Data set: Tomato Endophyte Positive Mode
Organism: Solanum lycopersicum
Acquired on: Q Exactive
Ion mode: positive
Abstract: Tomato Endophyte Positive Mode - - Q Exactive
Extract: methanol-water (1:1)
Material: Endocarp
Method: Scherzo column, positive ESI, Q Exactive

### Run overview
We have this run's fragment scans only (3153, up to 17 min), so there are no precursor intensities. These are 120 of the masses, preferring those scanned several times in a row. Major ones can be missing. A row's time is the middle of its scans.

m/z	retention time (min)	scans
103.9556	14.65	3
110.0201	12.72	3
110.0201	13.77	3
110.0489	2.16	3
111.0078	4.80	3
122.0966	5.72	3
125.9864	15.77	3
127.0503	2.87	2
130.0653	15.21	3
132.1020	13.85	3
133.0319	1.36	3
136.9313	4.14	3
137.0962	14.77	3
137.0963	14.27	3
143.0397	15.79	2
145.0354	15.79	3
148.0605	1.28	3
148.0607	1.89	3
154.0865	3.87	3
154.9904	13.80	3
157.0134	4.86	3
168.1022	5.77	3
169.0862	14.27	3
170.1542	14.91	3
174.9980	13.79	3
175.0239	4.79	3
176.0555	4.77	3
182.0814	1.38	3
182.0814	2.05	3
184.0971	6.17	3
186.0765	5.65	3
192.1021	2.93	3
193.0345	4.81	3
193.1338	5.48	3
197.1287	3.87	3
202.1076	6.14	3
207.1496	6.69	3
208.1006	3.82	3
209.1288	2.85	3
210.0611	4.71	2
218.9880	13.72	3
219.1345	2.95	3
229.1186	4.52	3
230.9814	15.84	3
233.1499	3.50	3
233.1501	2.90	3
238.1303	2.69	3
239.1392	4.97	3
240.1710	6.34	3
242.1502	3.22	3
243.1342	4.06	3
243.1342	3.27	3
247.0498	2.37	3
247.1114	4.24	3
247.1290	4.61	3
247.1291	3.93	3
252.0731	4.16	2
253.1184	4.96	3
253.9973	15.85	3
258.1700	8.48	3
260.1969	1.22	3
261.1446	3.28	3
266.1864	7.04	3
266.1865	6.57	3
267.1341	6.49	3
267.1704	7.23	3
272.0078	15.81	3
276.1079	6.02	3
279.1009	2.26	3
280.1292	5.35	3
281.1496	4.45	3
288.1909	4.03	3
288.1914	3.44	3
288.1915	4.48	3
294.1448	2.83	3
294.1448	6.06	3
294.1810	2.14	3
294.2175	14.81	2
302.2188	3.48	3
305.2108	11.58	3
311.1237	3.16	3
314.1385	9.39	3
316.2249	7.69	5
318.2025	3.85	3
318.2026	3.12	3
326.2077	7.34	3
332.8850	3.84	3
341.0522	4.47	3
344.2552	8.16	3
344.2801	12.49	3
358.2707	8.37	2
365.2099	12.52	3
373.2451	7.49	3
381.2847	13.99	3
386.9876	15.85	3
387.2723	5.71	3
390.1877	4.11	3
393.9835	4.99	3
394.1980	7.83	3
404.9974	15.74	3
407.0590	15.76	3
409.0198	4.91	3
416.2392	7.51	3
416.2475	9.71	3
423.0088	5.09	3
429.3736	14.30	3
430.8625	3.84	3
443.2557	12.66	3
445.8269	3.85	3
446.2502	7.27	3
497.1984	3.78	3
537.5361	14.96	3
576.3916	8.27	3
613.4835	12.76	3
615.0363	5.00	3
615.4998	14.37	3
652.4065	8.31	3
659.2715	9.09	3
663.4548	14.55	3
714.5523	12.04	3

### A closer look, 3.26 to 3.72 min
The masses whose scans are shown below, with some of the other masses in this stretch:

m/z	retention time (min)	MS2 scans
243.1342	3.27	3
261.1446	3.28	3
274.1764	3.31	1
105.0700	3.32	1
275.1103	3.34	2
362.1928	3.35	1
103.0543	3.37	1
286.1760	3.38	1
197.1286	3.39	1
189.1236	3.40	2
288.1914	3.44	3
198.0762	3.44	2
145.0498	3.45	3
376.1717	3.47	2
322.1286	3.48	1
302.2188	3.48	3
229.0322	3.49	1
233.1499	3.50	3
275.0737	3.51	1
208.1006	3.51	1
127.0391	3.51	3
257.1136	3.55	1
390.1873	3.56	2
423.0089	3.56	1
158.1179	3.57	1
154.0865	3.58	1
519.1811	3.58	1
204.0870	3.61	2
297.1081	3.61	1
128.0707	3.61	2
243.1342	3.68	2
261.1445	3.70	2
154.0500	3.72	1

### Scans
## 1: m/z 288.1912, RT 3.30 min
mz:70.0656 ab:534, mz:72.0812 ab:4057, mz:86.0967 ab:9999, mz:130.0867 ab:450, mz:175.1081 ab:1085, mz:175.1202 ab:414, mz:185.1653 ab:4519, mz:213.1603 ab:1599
C13H26N3O4+; most likely C13H25N3O4 as [M+H]+. No structure assigned.
Chance of each structure for C13H25N3O4 [M+H]+: Ile-Val-Gly, CCC(C)C(N)C(=O)NC(C(=O)NCC(=O)O)C(C)C 43% | Val-Ile-Gly, CCC(C)C(NC(=O)C(N)C(C)C)C(=O)NCC(=O)O 4% | none of these 53%
Fragment ions: 70.0656 C4H8N+ | 72.0812 C4H10N+ | 86.0967 C5H12N+ | 130.0867 C6H12NO2+ | 175.1081 C7H15N2O3+ | 185.1653 C10H21N2O+ | 213.1603 C11H21N2O2+ (loss of C2H5NO2)

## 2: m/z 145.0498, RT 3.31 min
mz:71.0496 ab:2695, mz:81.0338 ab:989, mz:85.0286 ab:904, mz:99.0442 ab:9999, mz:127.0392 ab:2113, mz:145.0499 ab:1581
The ion is C6H9O4+.
Fragment ions: 71.0496 C4H7O+ (loss of C2H2O3) | 81.0338 C5H5O+ (loss of CH2O2 + H2O) | 85.0286 C4H5O2+ (loss of C2H4O2) | 99.0442 C5H7O2+ (loss of CH2O2) | 127.0392 C6H7O3+ (loss of H2O) | 145.0499 C6H9O4+ precursor

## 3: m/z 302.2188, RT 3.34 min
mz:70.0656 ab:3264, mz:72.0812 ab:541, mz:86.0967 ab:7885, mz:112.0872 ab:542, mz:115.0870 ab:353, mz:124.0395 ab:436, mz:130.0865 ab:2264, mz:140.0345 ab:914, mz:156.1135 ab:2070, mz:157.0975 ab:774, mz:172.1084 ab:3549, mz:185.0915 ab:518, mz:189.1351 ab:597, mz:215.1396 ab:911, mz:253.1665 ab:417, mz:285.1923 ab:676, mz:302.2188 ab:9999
C13H28N5O3+; most likely C13H27N5O3 as [M+H]+. No structure assigned.
Fragment ions: 70.0656 C4H8N+ | 72.0812 C4H10N+ | 86.0967 C5H12N+ | 112.0872 C5H10N3+ | 115.0870 C5H11N2O+ | 124.0395 C6H6NO2+ | 130.0865 C6H12NO2+ | 140.0345 C6H6NO3+ | 156.1135 C7H14N3O+ | 157.0975 C7H13N2O2+ | 172.1084 C7H14N3O2+ | 185.0915 C8H13N2O3+ | 189.1351 C7H17N4O2+ | 215.1396 C10H19N2O3+ (loss of C3H9N3) | 253.1665 C12H21N4O2+ | 285.1923 C13H25N4O3+ (loss of NH3) | 302.2188 C13H28N5O3+ precursor

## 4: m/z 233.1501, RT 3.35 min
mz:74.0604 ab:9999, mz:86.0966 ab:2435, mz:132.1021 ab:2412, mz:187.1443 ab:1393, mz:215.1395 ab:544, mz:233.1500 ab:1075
C10H21N2O4+; most likely C10H20N2O4 as [M+H]+. No structure assigned.
Fragment ions: 74.0604 C3H8NO+ | 86.0966 C5H12N+ | 132.1021 C6H14NO2+ | 187.1443 C9H19N2O2+ (loss of CH2O2) | 215.1395 C10H19N2O3+ (loss of H2O) | 233.1500 C10H21N2O4+ precursor

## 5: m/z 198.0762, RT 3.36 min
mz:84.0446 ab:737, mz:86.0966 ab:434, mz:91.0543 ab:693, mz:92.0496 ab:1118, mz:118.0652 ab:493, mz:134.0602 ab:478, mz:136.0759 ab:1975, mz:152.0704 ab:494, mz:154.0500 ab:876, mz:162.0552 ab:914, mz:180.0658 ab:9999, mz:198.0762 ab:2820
C9H12NO4+; most likely C9H11NO4 as [M+H]+. No structure assigned.
Chance of each structure for C9H11NO4 [M+H]+: O=C(O)c1ccc(O)c(NCCO)c1 (in silico) 16% | none of these 84%
Fragment ions: 84.0446 C4H6NO+ | 91.0543 C7H7+ | 92.0496 C6H6N+ | 118.0652 C8H8N+ (loss of CH4O4) | 134.0602 C8H8NO+ (loss of CH2O2 + H2O) | 136.0759 C8H10NO+ (loss of CH2O3) | 152.0704 C8H10NO2+ (loss of CH2O2) | 154.0500 C7H8NO3+ (loss of C2H4O) | 162.0552 C9H8NO2+ (loss of 2 H2O) | 180.0658 C9H10NO3+ (loss of H2O) | 198.0762 C9H12NO4+ precursor

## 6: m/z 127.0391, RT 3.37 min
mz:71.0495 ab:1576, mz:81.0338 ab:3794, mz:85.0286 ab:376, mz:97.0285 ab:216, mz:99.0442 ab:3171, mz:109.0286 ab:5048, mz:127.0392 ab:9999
Level 3: related to the [M+H]+ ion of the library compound, Cc1cc(O)c(C)o1, with +O -H2 (+13.9793 Da). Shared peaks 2, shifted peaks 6. Ion C6H7O3+, neutral C6H6O3. Likely change: CH2 oxidized to a carbonyl. The formula is firmer than the structure.
Fragment ions: 71.0495 C4H7O+ (loss of C2O2) | 81.0338 C5H5O+ (loss of CH2O2) | 85.0286 C4H5O2+ (loss of C2H2O) | 99.0442 C5H7O2+ (loss of CO) | 109.0286 C6H5O2+ (loss of H2O) | 127.0392 C6H7O3+ precursor

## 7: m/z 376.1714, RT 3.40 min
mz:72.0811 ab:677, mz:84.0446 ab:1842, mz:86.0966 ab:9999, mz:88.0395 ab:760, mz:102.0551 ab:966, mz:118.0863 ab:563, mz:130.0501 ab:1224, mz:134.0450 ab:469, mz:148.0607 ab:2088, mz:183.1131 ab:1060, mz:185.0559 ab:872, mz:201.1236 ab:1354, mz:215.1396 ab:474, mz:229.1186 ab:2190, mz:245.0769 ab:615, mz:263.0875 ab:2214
[M+H]+ of C15H25N3O8; a weak lead is Ile-Asp-Glu, CCC(C)C(N)C(=O)NC(CC(=O)O)C(=O)NC(CCC(=O)O)C(=O)O or something close to it.
Chance of each structure for C15H25N3O8 [M+H]+: Ile-Asp-Glu, CCC(C)C(N)C(=O)NC(CC(=O)O)C(=O)NC(CCC(=O)O)C(=O)O 38% | Leu-Asp-Glu, CC(C)CC(N)C(=O)NC(CC(=O)O)C(=O)NC(CCC(=O)O)C(=O)O 5% | none of these 57%
Fragment ions: 72.0811 C4H10N+ | 84.0446 C4H6NO+ | 86.0966 C5H12N+ | 88.0395 C3H6NO2+ | 102.0551 C4H8NO2+ | 118.0863 C5H12NO2+ | 130.0501 C5H8NO3+ | 134.0450 C4H8NO4+ | 148.0607 C5H10NO4+ | 183.1131 C9H15N2O2+ | 185.0559 C7H9N2O4+ | 201.1236 C9H17N2O3+ | 215.1396 C10H19N2O3+ | 229.1186 C10H17N2O4+ | 245.0769 C9H13N2O6+ | 263.0875 C9H15N2O7+

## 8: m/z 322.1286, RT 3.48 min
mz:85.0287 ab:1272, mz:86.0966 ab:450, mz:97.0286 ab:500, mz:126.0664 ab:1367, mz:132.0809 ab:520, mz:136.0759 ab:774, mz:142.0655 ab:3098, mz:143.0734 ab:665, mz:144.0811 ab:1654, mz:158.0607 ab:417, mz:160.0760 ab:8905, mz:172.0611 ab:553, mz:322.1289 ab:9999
C16H20NO6+; most likely C16H19NO6 as [M+H]+. No structure assigned.
Fragment ions: 85.0287 C4H5O2+ | 86.0966 C5H12N+ | 97.0286 C5H5O2+ | 132.0809 C9H10N+ | 136.0759 C8H10NO+ | 142.0655 C10H8N+ | 144.0811 C10H10N+ | 158.0607 C10H8NO+ | 160.0760 C10H10NO+ | 172.0611 C7H10NO4+ | 322.1289 C16H20NO6+ precursor

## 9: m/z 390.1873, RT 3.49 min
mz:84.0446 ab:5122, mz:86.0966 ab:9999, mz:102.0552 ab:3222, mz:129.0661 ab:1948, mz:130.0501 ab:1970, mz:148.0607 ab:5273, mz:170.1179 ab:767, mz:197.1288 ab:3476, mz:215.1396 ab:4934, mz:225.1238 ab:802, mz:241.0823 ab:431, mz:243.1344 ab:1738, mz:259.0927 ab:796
[M+H]+ of C16H27N3O8; a weak lead is Glu-Leu-Glu, CC(C)CC(NC(=O)C(N)CCC(=O)O)C(=O)NC(CCC(=O)O)C(=O)O or something close to it. Class: Polypeptides.
Fragment ions: 84.0446 C4H6NO+ | 86.0966 C5H12N+ | 102.0552 C4H8NO2+ | 129.0661 C5H9N2O2+ | 130.0501 C5H8NO3+ | 148.0607 C5H10NO4+ | 170.1179 C9H16NO2+ | 197.1288 C10H17N2O2+ | 215.1396 C10H19N2O3+ | 225.1238 C11H17N2O3+ | 241.0823 C10H13N2O5+ | 243.1344 C11H19N2O4+ | 259.0927 C10H15N2O6+

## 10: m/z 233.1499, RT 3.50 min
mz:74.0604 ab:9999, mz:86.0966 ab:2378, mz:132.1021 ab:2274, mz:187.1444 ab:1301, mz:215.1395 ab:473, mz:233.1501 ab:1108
C10H21N2O4+; most likely C10H20N2O4 as [M+H]+. No structure assigned.
Fragment ions: 74.0604 C3H8NO+ | 86.0966 C5H12N+ | 132.1021 C6H14NO2+ | 187.1444 C9H19N2O2+ (loss of CH2O2) | 215.1395 C10H19N2O3+ (loss of H2O) | 233.1501 C10H21N2O4+ precursor

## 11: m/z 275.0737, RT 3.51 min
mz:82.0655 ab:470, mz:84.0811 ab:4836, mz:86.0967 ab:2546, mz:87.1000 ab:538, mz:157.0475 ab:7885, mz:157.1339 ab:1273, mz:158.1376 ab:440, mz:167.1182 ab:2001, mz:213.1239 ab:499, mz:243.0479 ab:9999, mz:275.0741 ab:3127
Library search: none. Formula: undetermined. Losses from the precursor: CH4O to 243.0479. By mass alone: 84.0811 C5H10N+. Possible markers: 84.0811 (lysine or pipecolate immonium).

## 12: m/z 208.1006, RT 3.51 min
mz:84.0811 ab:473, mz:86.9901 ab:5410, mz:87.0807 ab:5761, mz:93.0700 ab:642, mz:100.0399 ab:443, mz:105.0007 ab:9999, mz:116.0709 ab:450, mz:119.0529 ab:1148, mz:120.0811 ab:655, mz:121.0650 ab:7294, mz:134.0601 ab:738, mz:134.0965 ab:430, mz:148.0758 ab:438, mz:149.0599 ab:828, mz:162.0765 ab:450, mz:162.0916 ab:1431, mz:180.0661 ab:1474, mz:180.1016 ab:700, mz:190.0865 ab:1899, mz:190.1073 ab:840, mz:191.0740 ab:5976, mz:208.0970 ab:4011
The ion is C8H18NO3S+.
Fragment ions: 84.0811 C5H10N+ | 86.9901 C3H3OS+ | 87.0807 C5H11O+ | 93.0700 C7H9+ | 100.0399 C4H6NO2+ | 105.0007 C3H5O2S+ | 116.0709 C5H10NO2+ (loss of C3H8OS) | 119.0529 C5H11OS+ (loss of C3H7NO2) | 120.0811 C8H10N+ | 121.0650 C8H9O+ | 191.0740 C8H15O3S+ (loss of NH3)

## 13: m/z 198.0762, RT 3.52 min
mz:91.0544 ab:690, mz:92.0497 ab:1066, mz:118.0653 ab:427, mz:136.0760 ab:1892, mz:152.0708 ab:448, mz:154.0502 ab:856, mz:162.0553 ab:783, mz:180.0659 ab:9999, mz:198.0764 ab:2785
C9H12NO4+; most likely C9H11NO4 as [M+H]+. No structure assigned.
Chance of each structure for C9H11NO4 [M+H]+: O=C(O)c1ccc(O)c(NCCO)c1 (in silico) 16% | none of these 84%
Fragment ions: 91.0544 C7H7+ | 92.0497 C6H6N+ | 118.0653 C8H8N+ (loss of CH4O4) | 136.0760 C8H10NO+ (loss of CH2O3) | 152.0708 C8H10NO2+ (loss of CH2O2) | 154.0502 C7H8NO3+ (loss of C2H4O) | 162.0553 C9H8NO2+ (loss of 2 H2O) | 180.0659 C9H10NO3+ (loss of H2O) | 198.0764 C9H12NO4+ precursor

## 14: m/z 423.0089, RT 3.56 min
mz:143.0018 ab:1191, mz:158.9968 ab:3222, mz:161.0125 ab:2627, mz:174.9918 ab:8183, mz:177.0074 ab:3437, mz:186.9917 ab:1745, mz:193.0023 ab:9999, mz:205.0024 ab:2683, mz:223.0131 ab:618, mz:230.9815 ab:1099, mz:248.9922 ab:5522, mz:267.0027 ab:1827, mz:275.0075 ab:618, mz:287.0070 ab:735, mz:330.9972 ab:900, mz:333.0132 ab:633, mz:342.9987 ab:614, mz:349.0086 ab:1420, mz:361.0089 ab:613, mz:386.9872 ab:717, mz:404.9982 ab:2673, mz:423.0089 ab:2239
Formula only (level 4): ion C10H17O14P2+; adduct uncertain.
Fragment ions: 143.0018 C2H9O3P2+ | 158.9968 C2H9O4P2+ | 161.0125 C2H11O4P2+ | 174.9918 C2H9O5P2+ | 177.0074 C2H11O5P2+ | 186.9917 C3H9O5P2+ | 193.0023 C2H11O6P2+ | 205.0024 C3H11O6P2+ | 223.0131 C3H13O7P2+ | 230.9815 C4H9O7P2+ | 248.9922 C4H11O8P2+ | 267.0027 C4H13O9P2+ | 275.0075 C6H13O8P2+ | 330.9972 C8H13O10P2+ (loss of C2H4O4) | 333.0132 C8H15O10P2+ (loss of C2H2O4) | 342.9987 C9H13O10P2+ (loss of CH4O4) | 349.0086 C8H15O11P2+ (loss of C2H2O3) | 361.0089 C9H15O11P2+ (loss of CH2O3) | 386.9872 C10H13O12P2+ (loss of 2 H2O) | 404.9982 C10H15O13P2+ (loss of H2O) | 423.0089 C10H17O14P2+ precursor

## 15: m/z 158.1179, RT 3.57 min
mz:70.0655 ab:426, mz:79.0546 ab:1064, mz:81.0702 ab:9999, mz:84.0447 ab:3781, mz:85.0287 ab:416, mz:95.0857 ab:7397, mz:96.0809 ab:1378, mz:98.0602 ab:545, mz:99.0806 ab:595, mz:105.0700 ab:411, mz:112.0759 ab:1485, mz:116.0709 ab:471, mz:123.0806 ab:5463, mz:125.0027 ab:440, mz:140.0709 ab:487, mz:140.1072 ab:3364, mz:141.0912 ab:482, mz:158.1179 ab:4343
C8H16NO2+; most likely C8H15NO2 as [M+H]+. No structure assigned.
Fragment ions: 70.0655 C4H8N+ (loss of C4H8O2) | 79.0546 C6H7+ | 81.0702 C6H9+ (loss of C2H7NO2) | 84.0447 C4H6NO+ (loss of C4H10O) | 85.0287 C4H5O2+ (loss of C4H11N) | 95.0857 C7H11+ (loss of CH5NO2) | 96.0809 C6H10N+ (loss of C2H6O2) | 98.0602 C5H8NO+ (loss of C3H8O) | 99.0806 C6H11O+ (loss of C2H5NO) | 105.0700 C8H9+ (loss of 2 H2O + NH3) | 112.0759 C6H10NO+ (loss of C2H6O) | 116.0709 C5H10NO2+ (loss of C3H6) | 123.0806 C8H11O+ (loss of H2O + NH3) | 140.1072 C8H14NO+ (loss of H2O) | 141.0912 C8H13O2+ (loss of NH3) | 158.1179 C8H16NO2+ precursor

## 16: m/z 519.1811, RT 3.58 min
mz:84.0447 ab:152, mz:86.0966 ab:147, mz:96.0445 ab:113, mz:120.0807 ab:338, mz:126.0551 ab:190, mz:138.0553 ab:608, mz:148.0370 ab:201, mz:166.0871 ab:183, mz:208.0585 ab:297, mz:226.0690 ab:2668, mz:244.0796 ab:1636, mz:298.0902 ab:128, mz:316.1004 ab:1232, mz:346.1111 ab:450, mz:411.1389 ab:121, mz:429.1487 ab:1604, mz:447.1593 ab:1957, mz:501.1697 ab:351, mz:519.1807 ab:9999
[M+Na]+ of C19H32N2O13, probably (NAG)(NAM)-None, CC(=O)NC1C(OC2C(CO)OC(O)C(NC(C)=O)C2OC(C)C(=O)O)OC(CO)C(O)C1O.
Chance of each structure for C19H32N2O13 [M+Na]+: (NAG)(NAM)-None, CC(=O)NC1C(OC2C(CO)OC(O)C(NC(C)=O)C2OC(C)C(=O)O)OC(CO)C(O)C1O 75% | CC(=O)NC(C=O)C(OC(C)C(=O)O)C(OC1OC(CO)C(O)C(O)C1NC(C)=O)C(O)CO 10% | beta-MurNAc-(1->4)-GlcpNAc, CC(=O)NC1C(O)OC(CO)C(OC2OC(CO)C(O)C(OC(C)C(=O)O)C2NC(C)=O)C1O 3% | none of these 12%
Fragment ions: 84.0447 C4H6NO+ | 86.0966 C5H12N+ | 96.0445 C5H6NO+ | 120.0807 C8H10N+ | 126.0551 C6H8NO2+ | 138.0553 C7H8NO2+ | 148.0370 C6H7NNaO2+ | 166.0871 C9H12NO2+ | 208.0585 C8H11NNaO4+ | 226.0690 C8H13NNaO5+ | 244.0796 C8H15NNaO6+ | 298.0902 C11H17NNaO7+ | 316.1004 C11H19NNaO8+ | 346.1111 C12H21NNaO9+ | 429.1487 C16H26N2NaO10+ (loss of C3H6O3) | 447.1593 C16H28N2NaO11+ (loss of C3H4O2) | 501.1697 C19H30N2NaO12+ (loss of H2O) | 519.1807 C19H32N2NaO13+ precursor

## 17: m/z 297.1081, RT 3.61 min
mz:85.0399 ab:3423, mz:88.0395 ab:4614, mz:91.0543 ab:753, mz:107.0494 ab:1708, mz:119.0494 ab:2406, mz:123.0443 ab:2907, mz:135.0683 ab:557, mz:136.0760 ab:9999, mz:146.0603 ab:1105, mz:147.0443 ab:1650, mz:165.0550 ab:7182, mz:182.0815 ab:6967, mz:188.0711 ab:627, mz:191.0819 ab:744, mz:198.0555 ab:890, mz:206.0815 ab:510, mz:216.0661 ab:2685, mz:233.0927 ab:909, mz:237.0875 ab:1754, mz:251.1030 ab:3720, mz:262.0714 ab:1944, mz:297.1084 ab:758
Likely Aspartyltyrosine, NC(CC(=O)O)C(=O)NC(Cc1ccc(O)cc1)C(=O)O or a close isomer (C13H16N2O6, [M+H]+). Class: Carboxylic acids and derivatives.
Fragment ions: 85.0399 C3H5N2O+ | 88.0395 C3H6NO2+ | 91.0543 C7H7+ | 107.0494 C7H7O+ | 119.0494 C8H7O+ | 123.0443 C7H7O2+ | 136.0760 C8H10NO+ | 146.0603 C9H8NO+ | 147.0443 C9H7O2+ | 165.0550 C9H9O3+ | 182.0815 C9H12NO3+ | 188.0711 C11H10NO2+ | 191.0819 C10H11N2O2+ | 198.0555 C12H8NO2+ | 206.0815 C11H12NO3+ (loss of C2H5NO3) | 216.0661 C12H10NO3+ | 233.0927 C12H13N2O3+ (loss of CH2O2 + H2O) | 237.0875 C11H13N2O4+ (loss of C2H4O2) | 251.1030 C12H15N2O4+ (loss of CH2O2) | 262.0714 C13H12NO5+ (loss of H2O + NH3) | 297.1084 C13H17N2O6+ precursor

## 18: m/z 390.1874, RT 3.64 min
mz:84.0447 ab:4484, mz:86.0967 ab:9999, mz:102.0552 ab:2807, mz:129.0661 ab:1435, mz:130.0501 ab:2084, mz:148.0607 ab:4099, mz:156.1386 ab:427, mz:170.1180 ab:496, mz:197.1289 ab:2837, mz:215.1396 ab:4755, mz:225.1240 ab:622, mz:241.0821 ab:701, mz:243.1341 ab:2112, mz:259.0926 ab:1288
[M+H]+ of C16H27N3O8; a weak lead is Glu-Leu-Glu, CC(C)CC(NC(=O)C(N)CCC(=O)O)C(=O)NC(CCC(=O)O)C(=O)O or something close to it. Class: Polypeptides.
Fragment ions: 84.0447 C4H6NO+ | 86.0967 C5H12N+ | 102.0552 C4H8NO2+ | 129.0661 C5H9N2O2+ | 130.0501 C5H8NO3+ | 148.0607 C5H10NO4+ | 156.1386 C9H18NO+ | 170.1180 C9H16NO2+ | 197.1289 C10H17N2O2+ | 215.1396 C10H19N2O3+ | 225.1240 C11H17N2O3+ | 241.0821 C10H13N2O5+ | 243.1341 C11H19N2O4+ | 259.0926 C10H15N2O6+

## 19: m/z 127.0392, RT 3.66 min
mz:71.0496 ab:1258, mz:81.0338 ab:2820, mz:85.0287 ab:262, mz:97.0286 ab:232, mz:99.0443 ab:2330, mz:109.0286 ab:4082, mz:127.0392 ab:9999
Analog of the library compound (Cc1cc(O)c(C)o1); mass difference +13.9793, +O -H2. 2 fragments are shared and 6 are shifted. Ion C6H7O3+, neutral C6H6O3. Suggests CH2 oxidized to a carbonyl. The scaffold is a hypothesis.
Fragment ions: 71.0496 C4H7O+ (loss of C2O2) | 81.0338 C5H5O+ (loss of CH2O2) | 85.0287 C4H5O2+ (loss of C2H2O) | 99.0443 C5H7O2+ (loss of CO) | 109.0286 C6H5O2+ (loss of H2O) | 127.0392 C6H7O3+ precursor

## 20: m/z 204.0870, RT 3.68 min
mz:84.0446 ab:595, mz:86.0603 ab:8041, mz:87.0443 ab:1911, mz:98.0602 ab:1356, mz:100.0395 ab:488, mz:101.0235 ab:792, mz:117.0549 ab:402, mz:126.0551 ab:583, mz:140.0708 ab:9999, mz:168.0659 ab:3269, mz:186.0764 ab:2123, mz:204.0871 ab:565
C8H14NO5+; most likely C8H13NO5 as [M+H]+. No structure assigned. Class: Carboxylic acids and derivatives.
Chance of each structure for C8H13NO5 [M+H]+: 4-(3-carboxypropylamino)-4-oxobutanoic acid, O=C(O)CCCNC(=O)CCC(=O)O (in silico) 11% | none of these 89%
Fragment ions: 84.0446 C4H6NO+ | 86.0603 C4H8NO+ | 87.0443 C4H7O2+ | 98.0602 C5H8NO+ | 100.0395 C4H6NO2+ | 101.0235 C4H5O3+ | 117.0549 C5H9O3+ (loss of C3H5NO2) | 126.0551 C6H8NO2+ (loss of C2H6O3) | 140.0708 C7H10NO2+ (loss of CH2O2 + H2O) | 168.0659 C8H10NO3+ (loss of 2 H2O) | 186.0764 C8H12NO4+ (loss of H2O) | 204.0871 C8H14NO5+ precursor

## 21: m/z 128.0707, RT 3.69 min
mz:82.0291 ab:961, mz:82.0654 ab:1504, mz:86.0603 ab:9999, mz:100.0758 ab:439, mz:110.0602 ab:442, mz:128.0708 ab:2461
C6H10NO2+; most likely C6H9NO2 as [M+H]+. No structure assigned.
Fragment ions: 82.0291 C4H4NO+ (loss of C2H6O) | 82.0654 C5H8N+ (loss of CH2O2) | 86.0603 C4H8NO+ (loss of C2H2O) | 100.0758 C5H10NO+ (loss of CO) | 110.0602 C6H8NO+ (loss of H2O) | 128.0708 C6H10NO2+ precursor

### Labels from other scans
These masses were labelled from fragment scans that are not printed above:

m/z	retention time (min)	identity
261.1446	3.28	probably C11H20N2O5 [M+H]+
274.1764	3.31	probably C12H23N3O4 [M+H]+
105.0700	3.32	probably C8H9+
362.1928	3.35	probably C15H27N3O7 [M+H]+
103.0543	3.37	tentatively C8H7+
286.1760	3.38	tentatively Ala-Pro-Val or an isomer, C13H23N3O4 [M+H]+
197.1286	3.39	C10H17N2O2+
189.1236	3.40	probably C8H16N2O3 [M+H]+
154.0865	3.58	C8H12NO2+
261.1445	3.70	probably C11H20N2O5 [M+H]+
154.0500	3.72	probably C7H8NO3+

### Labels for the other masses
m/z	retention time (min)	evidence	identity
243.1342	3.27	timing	probably [M+H-H2O]+ of the molecule that gives 261.1446 (C11H20N2O5)
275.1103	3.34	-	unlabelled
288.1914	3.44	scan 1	probably C13H25N3O4 [M+H]+
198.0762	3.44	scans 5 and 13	probably C9H11NO4 [M+H]+
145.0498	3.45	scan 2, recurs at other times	C6H9O4+ (perhaps background, or a peak's tail)
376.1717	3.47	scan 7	tentatively Ile-Asp-Glu or an isomer, C15H25N3O8 [M+H]+
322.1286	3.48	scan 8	probably C16H19NO6 [M+H]+
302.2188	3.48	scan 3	probably C13H27N5O3 [M+H]+
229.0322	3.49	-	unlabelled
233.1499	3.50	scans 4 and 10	probably C10H20N2O4 [M+H]+
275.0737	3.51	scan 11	unlabelled
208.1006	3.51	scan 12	C8H18NO3S+
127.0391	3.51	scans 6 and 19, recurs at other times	probably C6H6O3 [M+H]+ (perhaps background, or a peak's tail)
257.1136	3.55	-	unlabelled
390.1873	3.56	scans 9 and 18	tentatively Glu-Leu-Glu or an isomer, C16H27N3O8 [M+H]+
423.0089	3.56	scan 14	C10H17O14P2+
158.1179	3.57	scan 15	probably C8H15NO2 [M+H]+
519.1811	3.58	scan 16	likely (NAG)(NAM)-None, C19H32N2O13 [M+Na]+
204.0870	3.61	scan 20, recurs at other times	probably C8H13NO5 [M+H]+ (perhaps background, or a peak's tail)
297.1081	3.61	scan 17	likely Aspartyltyrosine or an isomer, C13H16N2O6 [M+H]+
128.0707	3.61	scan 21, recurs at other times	probably C6H9NO2 [M+H]+ (perhaps background, or a peak's tail)
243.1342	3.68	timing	probably [M+H-H2O]+ of the molecule that gives 261.1445 (C11H20N2O5)

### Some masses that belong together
- At 3.28 min, 2 masses probably come from one molecule, C11H20N2O5: 261.1446 [M+H]+ and 243.1342 [M+H-H2O]+.
- At 3.70 min, 2 masses probably come from one molecule, C11H20N2O5: 261.1445 [M+H]+ and 243.1342 [M+H-H2O]+.